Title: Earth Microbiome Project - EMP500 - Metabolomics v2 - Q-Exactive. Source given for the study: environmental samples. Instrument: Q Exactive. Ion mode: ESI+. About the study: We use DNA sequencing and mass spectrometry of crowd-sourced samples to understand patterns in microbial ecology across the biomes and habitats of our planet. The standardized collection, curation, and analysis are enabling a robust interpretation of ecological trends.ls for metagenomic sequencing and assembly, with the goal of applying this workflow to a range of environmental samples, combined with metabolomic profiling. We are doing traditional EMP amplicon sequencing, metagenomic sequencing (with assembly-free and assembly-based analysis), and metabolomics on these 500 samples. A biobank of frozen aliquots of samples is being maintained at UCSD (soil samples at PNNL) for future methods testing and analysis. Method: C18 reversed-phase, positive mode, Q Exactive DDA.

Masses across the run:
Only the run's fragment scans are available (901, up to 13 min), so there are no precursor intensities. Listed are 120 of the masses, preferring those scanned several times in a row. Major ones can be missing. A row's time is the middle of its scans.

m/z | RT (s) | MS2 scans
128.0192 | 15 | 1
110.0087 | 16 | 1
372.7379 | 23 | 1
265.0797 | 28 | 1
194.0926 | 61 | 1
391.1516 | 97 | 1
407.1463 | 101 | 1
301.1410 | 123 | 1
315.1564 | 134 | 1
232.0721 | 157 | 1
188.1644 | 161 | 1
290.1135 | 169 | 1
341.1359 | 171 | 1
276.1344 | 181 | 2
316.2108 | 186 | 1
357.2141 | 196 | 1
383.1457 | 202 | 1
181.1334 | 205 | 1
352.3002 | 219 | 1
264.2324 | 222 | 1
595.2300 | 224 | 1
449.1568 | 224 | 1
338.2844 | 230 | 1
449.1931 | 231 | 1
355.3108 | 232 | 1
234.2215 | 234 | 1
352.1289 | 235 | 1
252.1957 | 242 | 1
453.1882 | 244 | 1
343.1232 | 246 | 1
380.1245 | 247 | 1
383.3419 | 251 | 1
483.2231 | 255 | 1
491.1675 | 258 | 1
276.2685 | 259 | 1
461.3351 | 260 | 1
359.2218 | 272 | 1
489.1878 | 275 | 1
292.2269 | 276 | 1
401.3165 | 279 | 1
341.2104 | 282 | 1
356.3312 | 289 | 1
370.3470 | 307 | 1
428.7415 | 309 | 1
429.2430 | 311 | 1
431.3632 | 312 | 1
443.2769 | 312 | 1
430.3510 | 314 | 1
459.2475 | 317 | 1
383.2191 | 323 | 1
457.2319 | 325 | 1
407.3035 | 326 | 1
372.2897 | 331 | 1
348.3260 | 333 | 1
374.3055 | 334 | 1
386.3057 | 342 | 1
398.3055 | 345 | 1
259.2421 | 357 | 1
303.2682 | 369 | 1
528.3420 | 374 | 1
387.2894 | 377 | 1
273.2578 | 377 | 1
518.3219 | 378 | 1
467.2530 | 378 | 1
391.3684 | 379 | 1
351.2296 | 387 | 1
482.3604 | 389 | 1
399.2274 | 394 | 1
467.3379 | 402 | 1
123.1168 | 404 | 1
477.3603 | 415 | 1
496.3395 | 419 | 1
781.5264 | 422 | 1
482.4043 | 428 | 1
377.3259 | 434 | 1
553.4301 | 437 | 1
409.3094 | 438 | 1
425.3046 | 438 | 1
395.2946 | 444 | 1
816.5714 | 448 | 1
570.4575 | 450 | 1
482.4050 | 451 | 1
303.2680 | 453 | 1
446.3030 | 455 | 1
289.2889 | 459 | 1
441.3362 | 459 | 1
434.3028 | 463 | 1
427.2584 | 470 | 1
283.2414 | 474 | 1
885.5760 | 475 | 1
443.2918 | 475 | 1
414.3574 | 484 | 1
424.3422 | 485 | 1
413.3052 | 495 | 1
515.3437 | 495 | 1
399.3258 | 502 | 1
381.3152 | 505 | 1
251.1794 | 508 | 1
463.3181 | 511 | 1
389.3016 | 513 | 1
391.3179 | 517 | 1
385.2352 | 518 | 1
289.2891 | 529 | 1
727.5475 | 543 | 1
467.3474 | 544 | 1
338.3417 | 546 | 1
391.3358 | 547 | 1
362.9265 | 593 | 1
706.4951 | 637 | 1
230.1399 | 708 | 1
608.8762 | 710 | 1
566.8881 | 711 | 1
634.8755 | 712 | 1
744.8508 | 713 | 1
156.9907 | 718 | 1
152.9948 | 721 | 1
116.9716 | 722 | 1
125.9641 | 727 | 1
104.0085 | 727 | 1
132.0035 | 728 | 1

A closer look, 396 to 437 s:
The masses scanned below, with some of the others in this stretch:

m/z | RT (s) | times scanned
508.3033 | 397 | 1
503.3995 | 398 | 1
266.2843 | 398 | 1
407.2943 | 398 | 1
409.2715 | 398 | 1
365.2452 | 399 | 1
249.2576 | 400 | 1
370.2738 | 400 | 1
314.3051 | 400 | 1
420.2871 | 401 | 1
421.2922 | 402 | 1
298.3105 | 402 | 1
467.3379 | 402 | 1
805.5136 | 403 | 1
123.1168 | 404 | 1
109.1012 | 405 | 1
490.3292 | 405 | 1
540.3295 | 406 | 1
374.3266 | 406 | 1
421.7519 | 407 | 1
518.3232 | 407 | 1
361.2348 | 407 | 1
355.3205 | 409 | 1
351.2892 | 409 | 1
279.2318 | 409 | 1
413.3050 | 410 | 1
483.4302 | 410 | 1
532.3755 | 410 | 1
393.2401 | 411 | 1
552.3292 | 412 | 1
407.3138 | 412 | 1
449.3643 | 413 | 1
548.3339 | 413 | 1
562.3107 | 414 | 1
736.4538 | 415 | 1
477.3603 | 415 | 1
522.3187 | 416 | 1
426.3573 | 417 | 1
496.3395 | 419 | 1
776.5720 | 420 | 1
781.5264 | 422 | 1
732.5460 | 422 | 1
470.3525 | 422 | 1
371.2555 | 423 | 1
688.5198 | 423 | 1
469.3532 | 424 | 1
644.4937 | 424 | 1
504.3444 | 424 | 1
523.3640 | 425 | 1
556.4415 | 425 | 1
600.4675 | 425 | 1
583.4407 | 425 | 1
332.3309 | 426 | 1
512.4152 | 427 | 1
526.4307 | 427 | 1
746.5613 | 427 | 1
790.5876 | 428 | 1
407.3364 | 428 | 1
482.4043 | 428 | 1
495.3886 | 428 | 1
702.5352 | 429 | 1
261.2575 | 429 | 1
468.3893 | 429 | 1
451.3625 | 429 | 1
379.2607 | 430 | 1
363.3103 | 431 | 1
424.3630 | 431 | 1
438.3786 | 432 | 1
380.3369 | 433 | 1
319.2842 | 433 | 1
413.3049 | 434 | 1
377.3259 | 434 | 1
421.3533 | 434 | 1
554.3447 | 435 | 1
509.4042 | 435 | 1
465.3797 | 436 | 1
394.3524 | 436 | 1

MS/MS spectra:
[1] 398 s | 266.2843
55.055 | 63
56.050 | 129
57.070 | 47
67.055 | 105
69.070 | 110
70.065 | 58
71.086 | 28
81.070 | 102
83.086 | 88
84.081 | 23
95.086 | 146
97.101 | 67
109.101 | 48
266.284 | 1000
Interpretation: The ion is C18H36N+. Confidence 1.00.
Peaks:
  55.055 C4H7+
  56.050 C3H6N+
  57.070 C4H9+
  67.055 C5H7+
  69.070 C5H9+
  70.065 C4H8N+
  71.086 C5H11+
  81.070 C6H9+
  83.086 C6H11+
  84.081 C5H10N+
  95.086 C7H11+
  97.101 C7H13+
  109.101 C8H13+
  266.284 precursor

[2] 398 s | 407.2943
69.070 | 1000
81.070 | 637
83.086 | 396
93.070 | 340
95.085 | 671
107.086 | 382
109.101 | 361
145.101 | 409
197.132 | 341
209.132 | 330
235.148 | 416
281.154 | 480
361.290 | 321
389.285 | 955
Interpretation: Precursor loses CH2O2 to 361.290. Small ions: 145.101 C11H13+, 109.101 C8H13+, 107.086 C8H11+, 95.085 C7H11+, 93.070 C7H9+, 83.086 C6H11+, 81.070 C6H9+, 69.070 C5H9+.

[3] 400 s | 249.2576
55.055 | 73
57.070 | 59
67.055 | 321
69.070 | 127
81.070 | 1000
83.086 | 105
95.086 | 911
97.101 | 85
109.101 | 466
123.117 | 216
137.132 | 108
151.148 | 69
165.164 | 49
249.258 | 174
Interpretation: The ion is C18H33+. Confidence 1.00.
Peaks:
  55.055 C4H7+
  57.070 C4H9+
  67.055 C5H7+
  69.070 C5H9+
  81.070 C6H9+
  83.086 C6H11+
  95.086 C7H11+
  97.101 C7H13+
  109.101 C8H13+
  123.117 C9H15+
  137.132 C10H17+
  151.148 C11H19+ loss of C7H14
  165.164 C12H21+ loss of C6H12
  249.258 precursor

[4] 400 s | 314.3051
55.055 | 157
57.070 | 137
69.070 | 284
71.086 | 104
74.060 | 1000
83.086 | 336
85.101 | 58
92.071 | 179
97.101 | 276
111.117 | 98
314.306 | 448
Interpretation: The ion is C19H40NO2+. Confidence 0.93.
Peaks:
  55.055 C4H7+
  57.070 C4H9+
  69.070 C5H9+
  71.086 C5H11+
  74.060 C3H8NO+
  83.086 C6H11+
  85.101 C6H13+
  92.071 C3H10NO2+
  97.101 C7H13+
  111.117 C8H15+
  314.306 precursor

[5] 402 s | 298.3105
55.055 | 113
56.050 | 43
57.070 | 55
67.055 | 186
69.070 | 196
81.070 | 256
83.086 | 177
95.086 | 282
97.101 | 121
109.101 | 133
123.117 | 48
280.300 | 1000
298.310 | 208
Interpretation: The ion is C19H40NO+. Confidence 1.00.
Peaks:
  55.055 C4H7+
  56.050 C3H6N+
  57.070 C4H9+
  67.055 C5H7+
  69.070 C5H9+
  81.070 C6H9+
  83.086 C6H11+
  95.086 C7H11+
  97.101 C7H13+
  109.101 C8H13+
  123.117 C9H15+
  280.300 C19H38N+ loss of H2O
  298.310 precursor

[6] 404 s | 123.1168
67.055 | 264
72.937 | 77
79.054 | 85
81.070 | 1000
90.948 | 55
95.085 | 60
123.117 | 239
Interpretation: The ion is C9H15+. Confidence 1.00.
Peaks:
  67.055 C5H7+ loss of C4H8
  79.054 C6H7+ loss of C3H8
  81.070 C6H9+ loss of C3H6
  95.085 C7H11+ loss of C2H4
  123.117 precursor

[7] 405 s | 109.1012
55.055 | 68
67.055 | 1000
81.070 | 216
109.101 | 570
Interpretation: The ion is C8H13+. Possibly formed in the source. Confidence 1.00.
Peaks:
  55.055 C4H7+ loss of C4H6
  67.055 C5H7+ loss of C3H6
  81.070 C6H9+ loss of C2H4
  109.101 precursor

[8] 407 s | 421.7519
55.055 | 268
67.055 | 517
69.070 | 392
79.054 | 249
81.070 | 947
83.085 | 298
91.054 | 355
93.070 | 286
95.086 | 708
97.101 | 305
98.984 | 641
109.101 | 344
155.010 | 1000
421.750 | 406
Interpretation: Small ions: 109.101 C8H13+, 97.101 C7H13+, 95.086 C7H11+, 93.070 C7H9+, 91.054 C7H7+, 83.085 C6H11+, 81.070 C6H9+, 79.054 C6H7+, 69.070 C5H9+, 67.055 C5H7+.

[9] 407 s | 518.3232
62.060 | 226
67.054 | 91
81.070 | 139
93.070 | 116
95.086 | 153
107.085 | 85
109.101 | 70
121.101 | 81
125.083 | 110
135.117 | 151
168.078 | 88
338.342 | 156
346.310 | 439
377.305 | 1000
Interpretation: C26H49NO7P+; most likely C26H48NO7P as [M+H]+. No structure assigned. Confidence 0.95. Class: Glycerophospholipids.
Peaks:
  62.060 C2H8NO+
  67.054 C5H7+
  81.070 C6H9+
  93.070 C7H9+
  95.086 C7H11+
  107.085 C8H11+
  109.101 C8H13+
  135.117 C10H15+
  168.078 C5H15NO3P+
  338.342 C22H44NO+
  346.310 C23H40NO+
  377.305 C24H41O3+

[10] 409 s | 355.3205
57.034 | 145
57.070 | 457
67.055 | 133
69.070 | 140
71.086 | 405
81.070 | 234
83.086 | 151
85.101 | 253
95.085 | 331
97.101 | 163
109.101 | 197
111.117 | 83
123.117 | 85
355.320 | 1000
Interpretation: The ion is C22H43O3+. Confidence 1.00. Class: Glycerolipids.
Peaks:
  57.034 C3H5O+
  57.070 C4H9+
  67.055 C5H7+
  69.070 C5H9+
  71.086 C5H11+
  81.070 C6H9+
  83.086 C6H11+
  85.101 C6H13+
  95.085 C7H11+
  97.101 C7H13+
  109.101 C8H13+
  111.117 C8H15+
  123.117 C9H15+
  355.320 precursor

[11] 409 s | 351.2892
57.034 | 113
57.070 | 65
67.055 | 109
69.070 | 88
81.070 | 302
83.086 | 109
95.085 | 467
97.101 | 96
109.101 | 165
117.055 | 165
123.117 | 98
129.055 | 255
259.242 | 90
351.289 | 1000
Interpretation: C22H39O3+; most likely C22H40O4 as [M+H-H2O]+. No structure assigned. Confidence 0.74. Class: Glycerolipids.
Peaks:
  57.034 C3H5O+
  57.070 C4H9+
  67.055 C5H7+
  69.070 C5H9+
  81.070 C6H9+
  83.086 C6H11+
  95.085 C7H11+
  97.101 C7H13+
  109.101 C8H13+
  117.055 C5H9O3+
  123.117 C9H15+
  129.055 C6H9O3+
  259.242 C19H31+ loss of C3H8O3
  351.289 precursor

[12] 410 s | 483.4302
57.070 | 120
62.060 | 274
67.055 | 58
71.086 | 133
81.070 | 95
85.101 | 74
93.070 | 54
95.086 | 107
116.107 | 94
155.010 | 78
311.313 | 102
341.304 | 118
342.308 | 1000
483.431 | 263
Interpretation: Small ions: 116.107 C6H14NO+, 95.086 C7H11+, 93.070 C7H9+, 85.101 C6H13+, 81.070 C6H9+, 71.086 C5H11+, 67.055 C5H7+, 62.060 C2H8NO+, 57.070 C4H9+.

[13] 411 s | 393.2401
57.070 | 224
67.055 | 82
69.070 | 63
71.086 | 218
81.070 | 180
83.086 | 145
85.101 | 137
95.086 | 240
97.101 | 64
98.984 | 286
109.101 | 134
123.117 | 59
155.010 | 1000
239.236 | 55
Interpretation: The ion is C19H38O6P+. Confidence 1.00. Class: Glycerophospholipids.
Peaks:
  57.070 C4H9+
  67.055 C5H7+
  69.070 C5H9+
  71.086 C5H11+
  81.070 C6H9+
  83.086 C6H11+
  85.101 C6H13+
  95.086 C7H11+
  97.101 C7H13+
  98.984 H4O4P+
  109.101 C8H13+
  123.117 C9H15+
  155.010 C3H8O5P+
  239.236 C16H31O+

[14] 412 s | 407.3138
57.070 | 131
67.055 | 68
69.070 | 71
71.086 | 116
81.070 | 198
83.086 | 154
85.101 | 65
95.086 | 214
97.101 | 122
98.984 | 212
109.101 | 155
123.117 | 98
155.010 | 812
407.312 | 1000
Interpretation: Small ions: 123.117 C9H15+, 109.101 C8H13+, 97.101 C7H13+, 95.086 C7H11+, 85.101 C6H13+, 83.086 C6H11+, 81.070 C6H9+, 71.086 C5H11+, 69.070 C5H9+, 67.055 C5H7+, 57.070 C4H9+.

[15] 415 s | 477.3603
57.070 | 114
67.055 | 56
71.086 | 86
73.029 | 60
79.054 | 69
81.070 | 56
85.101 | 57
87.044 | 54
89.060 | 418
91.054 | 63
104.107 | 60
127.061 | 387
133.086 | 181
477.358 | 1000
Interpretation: Small ions: 133.086 C6H13O3+, 104.107 C5H14NO+, 91.054 C7H7+, 89.060 C4H9O2+, 87.044 C4H7O2+, 85.101 C6H13+, 81.070 C6H9+, 79.054 C6H7+, 73.029 C3H5O2+, 71.086 C5H11+, 67.055 C5H7+, 57.070 C4H9+.

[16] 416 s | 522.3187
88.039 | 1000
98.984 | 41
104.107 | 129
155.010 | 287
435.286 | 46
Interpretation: Formula candidates: C25H49NO8P+, score 0.67. The first would be C25H48NO8P as [M+H]+. Assuming C25H49NO8P+: assigned product ions: 435.286 C22H44O6P+, 155.010 C3H8O5P+, 104.107 C5H14NO+, 98.984 H4O4P+, 88.039 C3H6NO2+.

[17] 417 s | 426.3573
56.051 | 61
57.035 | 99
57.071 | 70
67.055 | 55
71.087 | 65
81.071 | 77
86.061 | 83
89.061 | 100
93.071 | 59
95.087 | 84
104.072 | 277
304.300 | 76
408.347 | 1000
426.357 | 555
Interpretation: The ion is C25H48NO4+. Confidence 0.93. Class: Fatty Acyls. This scan alone may not settle the call.
Peaks:
  304.300 C21H38N+
  408.347 C25H46NO3+ loss of H2O
  426.357 precursor

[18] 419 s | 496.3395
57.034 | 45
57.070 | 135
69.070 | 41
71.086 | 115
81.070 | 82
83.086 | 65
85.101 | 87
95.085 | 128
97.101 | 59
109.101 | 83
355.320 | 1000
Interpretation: lysophosphatidylethanolamine; LPE 19:0; C24H50NO7P; [M+H]+. The spectrum gives chain length, not branching or attachment site.
Peaks:
  57.034 C3H5O+
  57.070 C4H9+
  69.070 C5H9+
  71.086 C5H11+
  81.070 C6H9+
  83.086 C6H11+
  85.101 C6H13+
  95.085 C7H11+
  97.101 C7H13+
  109.101 C8H13+
  355.320 C22H43O3+

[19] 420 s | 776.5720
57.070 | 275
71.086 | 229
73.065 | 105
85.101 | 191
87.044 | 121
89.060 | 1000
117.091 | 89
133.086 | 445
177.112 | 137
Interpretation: C38H82NO14+; most likely C38H78O14 as [M+NH4]+. No structure assigned. Confidence 0.93. Class: Organooxygen compounds.
Structure candidates for C38H78O14 [M+NH4]+, most likely first:
  CCCCCCCCCCCCOCCOCCOCCOCCOCCOCCOCCOCCOCCOCCOCCOCCOCCO 0.47
  other 0.53
Peaks:
  57.070 C4H9+
  71.086 C5H11+
  73.065 C4H9O+
  85.101 C6H13+
  87.044 C4H7O2+
  89.060 C4H9O2+
  117.091 C6H13O2+
  133.086 C6H13O3+
  177.112 C8H17O4+

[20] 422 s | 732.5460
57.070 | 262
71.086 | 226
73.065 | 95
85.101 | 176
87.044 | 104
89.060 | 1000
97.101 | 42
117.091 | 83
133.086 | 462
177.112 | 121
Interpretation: C36H78NO13+; most likely C36H74O13 as [M+NH4]+. No structure assigned. Confidence 0.91. Class: Organooxygen compounds.
Structure candidates for C36H74O13 [M+NH4]+, most likely first:
  CCCCCCCCCCCCOCCOCCOCCOCCOCCOCCOCCOCCOCCOCCOCCOCCO 0.46
  other 0.54
Peaks:
  57.070 C4H9+
  71.086 C5H11+
  73.065 C4H9O+
  85.101 C6H13+
  87.044 C4H7O2+
  89.060 C4H9O2+
  97.101 C7H13+
  117.091 C6H13O2+
  133.086 C6H13O3+
  177.112 C8H17O4+

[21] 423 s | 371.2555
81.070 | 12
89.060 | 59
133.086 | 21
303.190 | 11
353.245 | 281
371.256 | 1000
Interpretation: The ion is C22H36NaO3+. Another ion of the same compound would help confirm this. Confidence 0.98.
Peaks:
  81.070 C6H9+
  353.245 C22H34NaO2+ loss of H2O
  371.256 precursor

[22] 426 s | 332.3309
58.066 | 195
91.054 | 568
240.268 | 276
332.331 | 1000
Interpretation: The ion is C23H42N+. Confidence 1.00. Class: Benzene and substituted derivatives.
Peaks:
  58.066 C3H8N+
  91.054 C7H7+
  240.268 C16H34N+ loss of C7H8
  332.331 precursor

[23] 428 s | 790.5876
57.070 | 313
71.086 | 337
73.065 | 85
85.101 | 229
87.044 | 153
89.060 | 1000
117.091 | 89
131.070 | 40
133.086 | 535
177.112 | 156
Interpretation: C39H84NO14+; most likely C39H80O14 as [M+NH4]+. No structure assigned. Confidence 0.90. Class: Organooxygen compounds.
Structure candidates for C39H80O14 [M+NH4]+, most likely first:
  CCCCCCCCCCCCCOCCOCCOCCOCCOCCOCCOCCOCCOCCOCCOCCOCCOCCO 0.26
  CC(C)CCCCCCCCCCOCCOCCOCCOCCOCCOCCOCCOCCOCCOCCOCCOCCOCCO 0.05
  other 0.69
Peaks:
  57.070 C4H9+
  71.086 C5H11+
  73.065 C4H9O+
  85.101 C6H13+
  87.044 C4H7O2+
  89.060 C4H9O2+
  117.091 C6H13O2+
  131.070 C6H11O3+
  133.086 C6H13O3+
  177.112 C8H17O4+

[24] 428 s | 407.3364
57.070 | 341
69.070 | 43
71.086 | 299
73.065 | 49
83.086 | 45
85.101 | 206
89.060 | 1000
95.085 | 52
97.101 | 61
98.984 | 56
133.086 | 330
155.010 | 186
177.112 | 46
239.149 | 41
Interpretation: [M+H]+ of C22H46O6. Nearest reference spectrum Laureth-5, C(COCCOCCOCCOCCCCCCCCCCCC)OCCO; the fit is partial, so an isomer is as likely. The spectrum does not place double bonds or branches. Class: Organic oxygen compounds > Organooxygen compounds.
Peaks:
  57.070 C4H9+
  69.070 C5H9+
  71.086 C5H11+
  73.065 C4H9O+
  83.086 C6H11+
  85.101 C6H13+
  97.101 C7H13+
  239.149 C10H23O6+

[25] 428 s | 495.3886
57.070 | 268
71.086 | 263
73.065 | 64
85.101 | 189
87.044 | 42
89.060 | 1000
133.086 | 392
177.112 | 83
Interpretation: Tentatively Dodecylheptaglycol, CCCCCCCCCCCCOCCOCCOCCOCCOCCOCCOCCO or a related isomer (C26H54O8, [M+H]+). Confidence 0.51. Class: Organooxygen compounds.
Peaks:
  57.070 C4H9+
  71.086 C5H11+
  73.065 C4H9O+
  85.101 C6H13+
  87.044 C4H7O2+
  89.060 C4H9O2+
  133.086 C6H13O3+
  177.112 C8H17O4+

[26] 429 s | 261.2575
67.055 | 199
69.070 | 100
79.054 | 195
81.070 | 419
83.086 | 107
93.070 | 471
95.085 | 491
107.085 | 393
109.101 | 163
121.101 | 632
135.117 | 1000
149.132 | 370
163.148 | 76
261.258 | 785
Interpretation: The ion is C19H33+. Confidence 1.00.
Peaks:
  67.055 C5H7+
  69.070 C5H9+
  79.054 C6H7+
  81.070 C6H9+
  83.086 C6H11+
  93.070 C7H9+
  95.085 C7H11+
  107.085 C8H11+
  109.101 C8H13+
  135.117 C10H15+
  149.132 C11H17+
  163.148 C12H19+ loss of C7H14
  261.258 precursor

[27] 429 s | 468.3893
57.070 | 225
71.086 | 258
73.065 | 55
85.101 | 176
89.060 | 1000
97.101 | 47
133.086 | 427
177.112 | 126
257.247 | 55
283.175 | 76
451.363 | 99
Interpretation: Tentatively Hexaethylene glycol monododecyl ether, CCCCCCCCCCCCOCCOCCOCCOCCOCCOCCO or a related isomer (C24H50O7, [M+NH4]+). Confidence 0.57. Class: Organooxygen compounds.
Peaks:
  57.070 C4H9+
  71.086 C5H11+
  73.065 C4H9O+
  85.101 C6H13+
  97.101 C7H13+
  257.247 C16H33O2+
  283.175 C12H27O7+
  451.363 C24H51O7+ loss of NH3

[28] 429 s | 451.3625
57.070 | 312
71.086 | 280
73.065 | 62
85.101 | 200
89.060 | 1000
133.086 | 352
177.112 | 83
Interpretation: Elutes with scan 27, and the two masses fit one molecule, C24H50O7, as [M+NH4]+ there and [M+H]+ here. Tentatively Hexaethylene glycol monododecyl ether, CCCCCCCCCCCCOCCOCCOCCOCCOCCOCCO or a related isomer (C24H50O7, [M+H]+). Confidence 0.56. Class: Organooxygen compounds.
Peaks:
  57.070 C4H9+
  71.086 C5H11+
  73.065 C4H9O+
  85.101 C6H13+

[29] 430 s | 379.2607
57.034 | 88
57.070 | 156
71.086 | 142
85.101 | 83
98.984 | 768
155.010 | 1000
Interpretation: C19H40O5P+; most likely C19H39O5P as [M+H]+. No structure assigned. Confidence 0.98.
Peaks:
  57.034 C3H5O+
  57.070 C4H9+
  71.086 C5H11+
  85.101 C6H13+
  98.984 H4O4P+
  155.010 C3H8O5P+

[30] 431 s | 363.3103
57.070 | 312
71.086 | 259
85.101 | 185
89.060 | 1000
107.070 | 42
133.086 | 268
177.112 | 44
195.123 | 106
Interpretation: 3,6,9,12-Tetraoxatetracosan-1-ol, C20H42O5, [M+H]+, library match (level 2). SMILES C(CCCCCCCCCCC)OCCOCCOCCOCCO The spectrum does not place double bonds or branches.
Peaks:
  57.070 C4H9+
  71.086 C5H11+
  85.101 C6H13+
  107.070 C4H11O3+
  195.123 C8H19O5+

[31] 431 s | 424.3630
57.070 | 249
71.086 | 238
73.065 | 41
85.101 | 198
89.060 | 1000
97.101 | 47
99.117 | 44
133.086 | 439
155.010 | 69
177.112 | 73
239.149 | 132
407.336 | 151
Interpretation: Comes out with scan 24, and together they fit one molecule, C22H46O6, as [M+H]+ there and [M+NH4]+ here. Tentatively Laureth-5, CCCCCCCCCCCCOCCOCCOCCOCCOCCO or a related isomer (C22H46O6, [M+NH4]+). Confidence 0.62. Class: Organooxygen compounds.
Peaks:
  57.070 C4H9+
  71.086 C5H11+
  73.065 C4H9O+
  85.101 C6H13+
  97.101 C7H13+
  99.117 C7H15+
  239.149 C10H23O6+
  407.336 C22H47O6+ loss of NH3

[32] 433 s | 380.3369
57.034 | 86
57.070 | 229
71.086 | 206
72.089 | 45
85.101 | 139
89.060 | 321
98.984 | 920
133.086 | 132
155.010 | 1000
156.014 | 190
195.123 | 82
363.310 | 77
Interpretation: Appears at about the same time as scan 30, and together they fit one molecule, C20H42O5, as [M+H]+ there and [M+NH4]+ here. So this ion is probably C20H46NO5+.

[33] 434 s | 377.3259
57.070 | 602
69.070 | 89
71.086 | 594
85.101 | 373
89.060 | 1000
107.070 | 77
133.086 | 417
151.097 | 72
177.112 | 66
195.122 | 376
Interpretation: Tentatively 2-[2-[2-(2-tridecoxyethoxy)ethoxy]ethoxy]ethanol, CCCCCCCCCCCCCOCCOCCOCCOCCO or a related isomer (C21H44O5, [M+H]+). Confidence 0.58. Class: Organooxygen compounds.
Peaks:
  57.070 C4H9+
  69.070 C5H9+
  71.086 C5H11+
  85.101 C6H13+
  107.070 C4H11O3+
  151.097 C6H15O4+
  195.122 C8H19O5+

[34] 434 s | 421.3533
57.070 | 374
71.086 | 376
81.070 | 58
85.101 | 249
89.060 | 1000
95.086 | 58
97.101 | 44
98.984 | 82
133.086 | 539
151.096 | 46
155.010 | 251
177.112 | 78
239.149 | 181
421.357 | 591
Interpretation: Small ions: 133.086 C6H13O3+, 95.086 C7H11+, 89.060 C4H9O2+, 85.101 C6H13+, 81.070 C6H9+, 71.086 C5H11+, 57.070 C4H9+. Formula candidates: C23H49O6+, score 0.22.

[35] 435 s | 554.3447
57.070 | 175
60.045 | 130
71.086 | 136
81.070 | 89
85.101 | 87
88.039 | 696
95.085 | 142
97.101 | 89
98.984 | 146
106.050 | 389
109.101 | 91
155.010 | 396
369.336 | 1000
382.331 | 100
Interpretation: Lipid LPS 20:0 (C26H52NO9P, [M+H]+); chains and positions are not fixed. Confidence 0.95.
Peaks:
  57.070 C4H9+
  60.045 C2H6NO+
  71.086 C5H11+
  81.070 C6H9+
  85.101 C6H13+
  88.039 C3H6NO2+
  95.085 C7H11+
  97.101 C7H13+
  98.984 H4O4P+
  106.050 C3H8NO3+
  109.101 C8H13+
  155.010 C3H8O5P+
  369.336 C23H45O3+
  382.331 C23H44NO3+

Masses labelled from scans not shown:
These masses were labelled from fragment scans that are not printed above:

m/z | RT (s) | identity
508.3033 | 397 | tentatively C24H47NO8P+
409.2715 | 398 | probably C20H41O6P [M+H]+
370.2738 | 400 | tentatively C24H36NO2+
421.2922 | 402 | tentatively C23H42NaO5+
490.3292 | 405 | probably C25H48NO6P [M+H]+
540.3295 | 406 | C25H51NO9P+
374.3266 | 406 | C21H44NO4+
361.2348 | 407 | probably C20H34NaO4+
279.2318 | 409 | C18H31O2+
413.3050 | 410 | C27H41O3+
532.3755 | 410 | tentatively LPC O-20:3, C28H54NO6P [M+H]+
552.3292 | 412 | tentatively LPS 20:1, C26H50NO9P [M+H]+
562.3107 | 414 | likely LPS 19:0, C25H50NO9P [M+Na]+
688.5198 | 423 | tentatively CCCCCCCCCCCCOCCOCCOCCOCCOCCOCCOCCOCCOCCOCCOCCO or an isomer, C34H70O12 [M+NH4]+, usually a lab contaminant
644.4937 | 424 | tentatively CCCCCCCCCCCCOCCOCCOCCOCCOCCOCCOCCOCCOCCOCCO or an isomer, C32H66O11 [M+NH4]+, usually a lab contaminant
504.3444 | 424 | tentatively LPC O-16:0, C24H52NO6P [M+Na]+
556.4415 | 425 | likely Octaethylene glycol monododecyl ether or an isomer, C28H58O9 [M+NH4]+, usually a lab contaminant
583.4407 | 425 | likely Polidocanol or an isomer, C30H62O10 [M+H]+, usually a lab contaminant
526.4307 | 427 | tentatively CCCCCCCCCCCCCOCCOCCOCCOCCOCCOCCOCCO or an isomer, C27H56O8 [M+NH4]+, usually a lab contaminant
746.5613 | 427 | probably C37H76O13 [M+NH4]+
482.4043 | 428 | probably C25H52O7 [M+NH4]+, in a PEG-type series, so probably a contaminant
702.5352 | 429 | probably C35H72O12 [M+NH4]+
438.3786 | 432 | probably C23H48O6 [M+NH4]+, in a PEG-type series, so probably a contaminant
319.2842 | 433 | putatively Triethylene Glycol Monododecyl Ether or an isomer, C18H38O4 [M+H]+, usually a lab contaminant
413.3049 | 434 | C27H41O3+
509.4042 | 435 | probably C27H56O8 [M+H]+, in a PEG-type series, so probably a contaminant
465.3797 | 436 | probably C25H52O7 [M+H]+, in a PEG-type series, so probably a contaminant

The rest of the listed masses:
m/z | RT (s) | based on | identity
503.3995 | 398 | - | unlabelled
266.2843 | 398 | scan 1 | C18H36N+
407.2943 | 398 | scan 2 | unlabelled
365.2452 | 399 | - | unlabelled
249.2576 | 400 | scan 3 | C18H33+
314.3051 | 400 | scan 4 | C19H40NO2+
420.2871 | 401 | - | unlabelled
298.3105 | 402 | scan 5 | C19H40NO+
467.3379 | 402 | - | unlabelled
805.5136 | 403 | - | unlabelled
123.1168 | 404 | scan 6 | C9H15+
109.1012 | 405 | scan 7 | C8H13+
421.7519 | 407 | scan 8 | unlabelled
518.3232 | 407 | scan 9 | probably C26H48NO7P [M+H]+
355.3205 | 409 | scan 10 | C22H43O3+
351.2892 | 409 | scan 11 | probably C22H40O4 [M+H-H2O]+
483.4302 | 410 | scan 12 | unlabelled
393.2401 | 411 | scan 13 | C19H38O6P+
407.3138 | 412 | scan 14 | unlabelled
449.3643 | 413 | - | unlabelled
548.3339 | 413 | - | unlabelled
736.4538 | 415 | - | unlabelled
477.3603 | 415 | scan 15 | unlabelled
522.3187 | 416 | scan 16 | unlabelled
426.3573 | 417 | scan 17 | probably C25H48NO4+
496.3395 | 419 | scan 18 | LPE 19:0, C24H50NO7P [M+H]+
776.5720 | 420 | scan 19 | probably C38H78O14 [M+NH4]+, in a PEG-type series, so probably a contaminant
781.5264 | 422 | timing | probably [M+Na]+ of the molecule that gives 776.5720 (C38H78O14), in a PEG-type series, so probably a contaminant
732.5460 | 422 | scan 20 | probably C36H74O13 [M+NH4]+, in a PEG-type series, so probably a contaminant
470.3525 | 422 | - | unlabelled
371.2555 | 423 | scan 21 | probably C22H36NaO3+
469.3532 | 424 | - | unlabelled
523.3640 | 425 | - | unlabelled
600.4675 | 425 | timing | probably [M+NH4]+ of the molecule that gives 583.4407 (likely Polidocanol or an isomer), usually a lab contaminant
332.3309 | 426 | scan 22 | C23H42N+
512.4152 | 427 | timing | probably [M+NH4]+ of the molecule that gives 495.3886 (tentatively Dodecylheptaglycol or an isomer), usually a lab contaminant
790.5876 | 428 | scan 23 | probably C39H80O14 [M+NH4]+
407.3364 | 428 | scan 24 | tentatively Laureth-5 or an isomer, C22H46O6 [M+H]+, usually a lab contaminant
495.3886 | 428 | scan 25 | tentatively Dodecylheptaglycol or an isomer, C26H54O8 [M+H]+, usually a lab contaminant
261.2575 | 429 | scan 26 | C19H33+
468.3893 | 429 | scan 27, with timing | probably [M+NH4]+ of the molecule that gives 451.3625 (tentatively Hexaethylene glycol monododecyl ether or an isomer), usually a lab contaminant
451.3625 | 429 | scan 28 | tentatively Hexaethylene glycol monododecyl ether or an isomer, C24H50O7 [M+H]+, usually a lab contaminant
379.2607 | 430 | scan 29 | probably C19H39O5P [M+H]+
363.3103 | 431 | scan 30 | putatively 3,6,9,12-Tetraoxatetracosan-1-ol or an isomer, C20H42O5 [M+H]+, usually a lab contaminant
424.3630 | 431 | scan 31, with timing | probably [M+NH4]+ of the molecule that gives 407.3364 (tentatively Laureth-5 or an isomer), usually a lab contaminant
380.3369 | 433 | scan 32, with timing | probably [M+NH4]+ of the molecule that gives 363.3103 (putatively 3,6,9,12-Tetraoxatetracosan-1-ol or an isomer), usually a lab contaminant
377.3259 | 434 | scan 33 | tentatively 2-[2-[2-(2-tridecoxyethoxy)ethoxy]ethoxy]ethanol or an isomer, C21H44O5 [M+H]+, usually a lab contaminant
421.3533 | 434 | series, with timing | probably [M+H]+ of the molecule that gives 438.3786 (C23H48O6), in a PEG-type series, so probably a contaminant
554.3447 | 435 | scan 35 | LPS 20:0, C26H52NO9P [M+H]+
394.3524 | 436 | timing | probably [M+NH4]+ of the molecule that gives 377.3259 (C21H44O5), usually a lab contaminant

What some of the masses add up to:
- At 420 s, 2 masses probably come from one molecule, C38H78O14, in a PEG-type series, so probably a contaminant: 776.5720 [M+NH4]+ and 781.5264 [M+Na]+.
- At 425 s, 2 masses probably come from one molecule, likely Polidocanol or an isomer (C30H62O10), usually a lab contaminant: 583.4407 [M+H]+ and 600.4675 [M+NH4]+.
- At 428 s, 2 masses probably come from one molecule, tentatively Laureth-5 or an isomer (C22H46O6), usually a lab contaminant: 407.3364 [M+H]+ and 424.3630 [M+NH4]+.
- At 428 s, 2 masses probably come from one molecule, tentatively Dodecylheptaglycol or an isomer (C26H54O8), usually a lab contaminant: 495.3886 [M+H]+ and 512.4152 [M+NH4]+.
- At 429 s, 2 masses probably come from one molecule, tentatively Hexaethylene glycol monododecyl ether or an isomer (C24H50O7), usually a lab contaminant: 451.3625 [M+H]+ and 468.3893 [M+NH4]+.
- At 431 s, 2 masses probably come from one molecule, putatively 3,6,9,12-Tetraoxatetracosan-1-ol or an isomer (C20H42O5), usually a lab contaminant: 363.3103 [M+H]+ and 380.3369 [M+NH4]+.
- At 432 s, 2 masses probably come from one molecule, C23H48O6, in a PEG-type series, so probably a contaminant: 438.3786 [M+NH4]+ and 421.3533 [M+H]+.
- At 434 s, 2 masses probably come from one molecule, tentatively 2-[2-[2-(2-tridecoxyethoxy)ethoxy]ethoxy]ethanol or an isomer (C21H44O5), usually a lab contaminant: 377.3259 [M+H]+ and 394.3524 [M+NH4]+.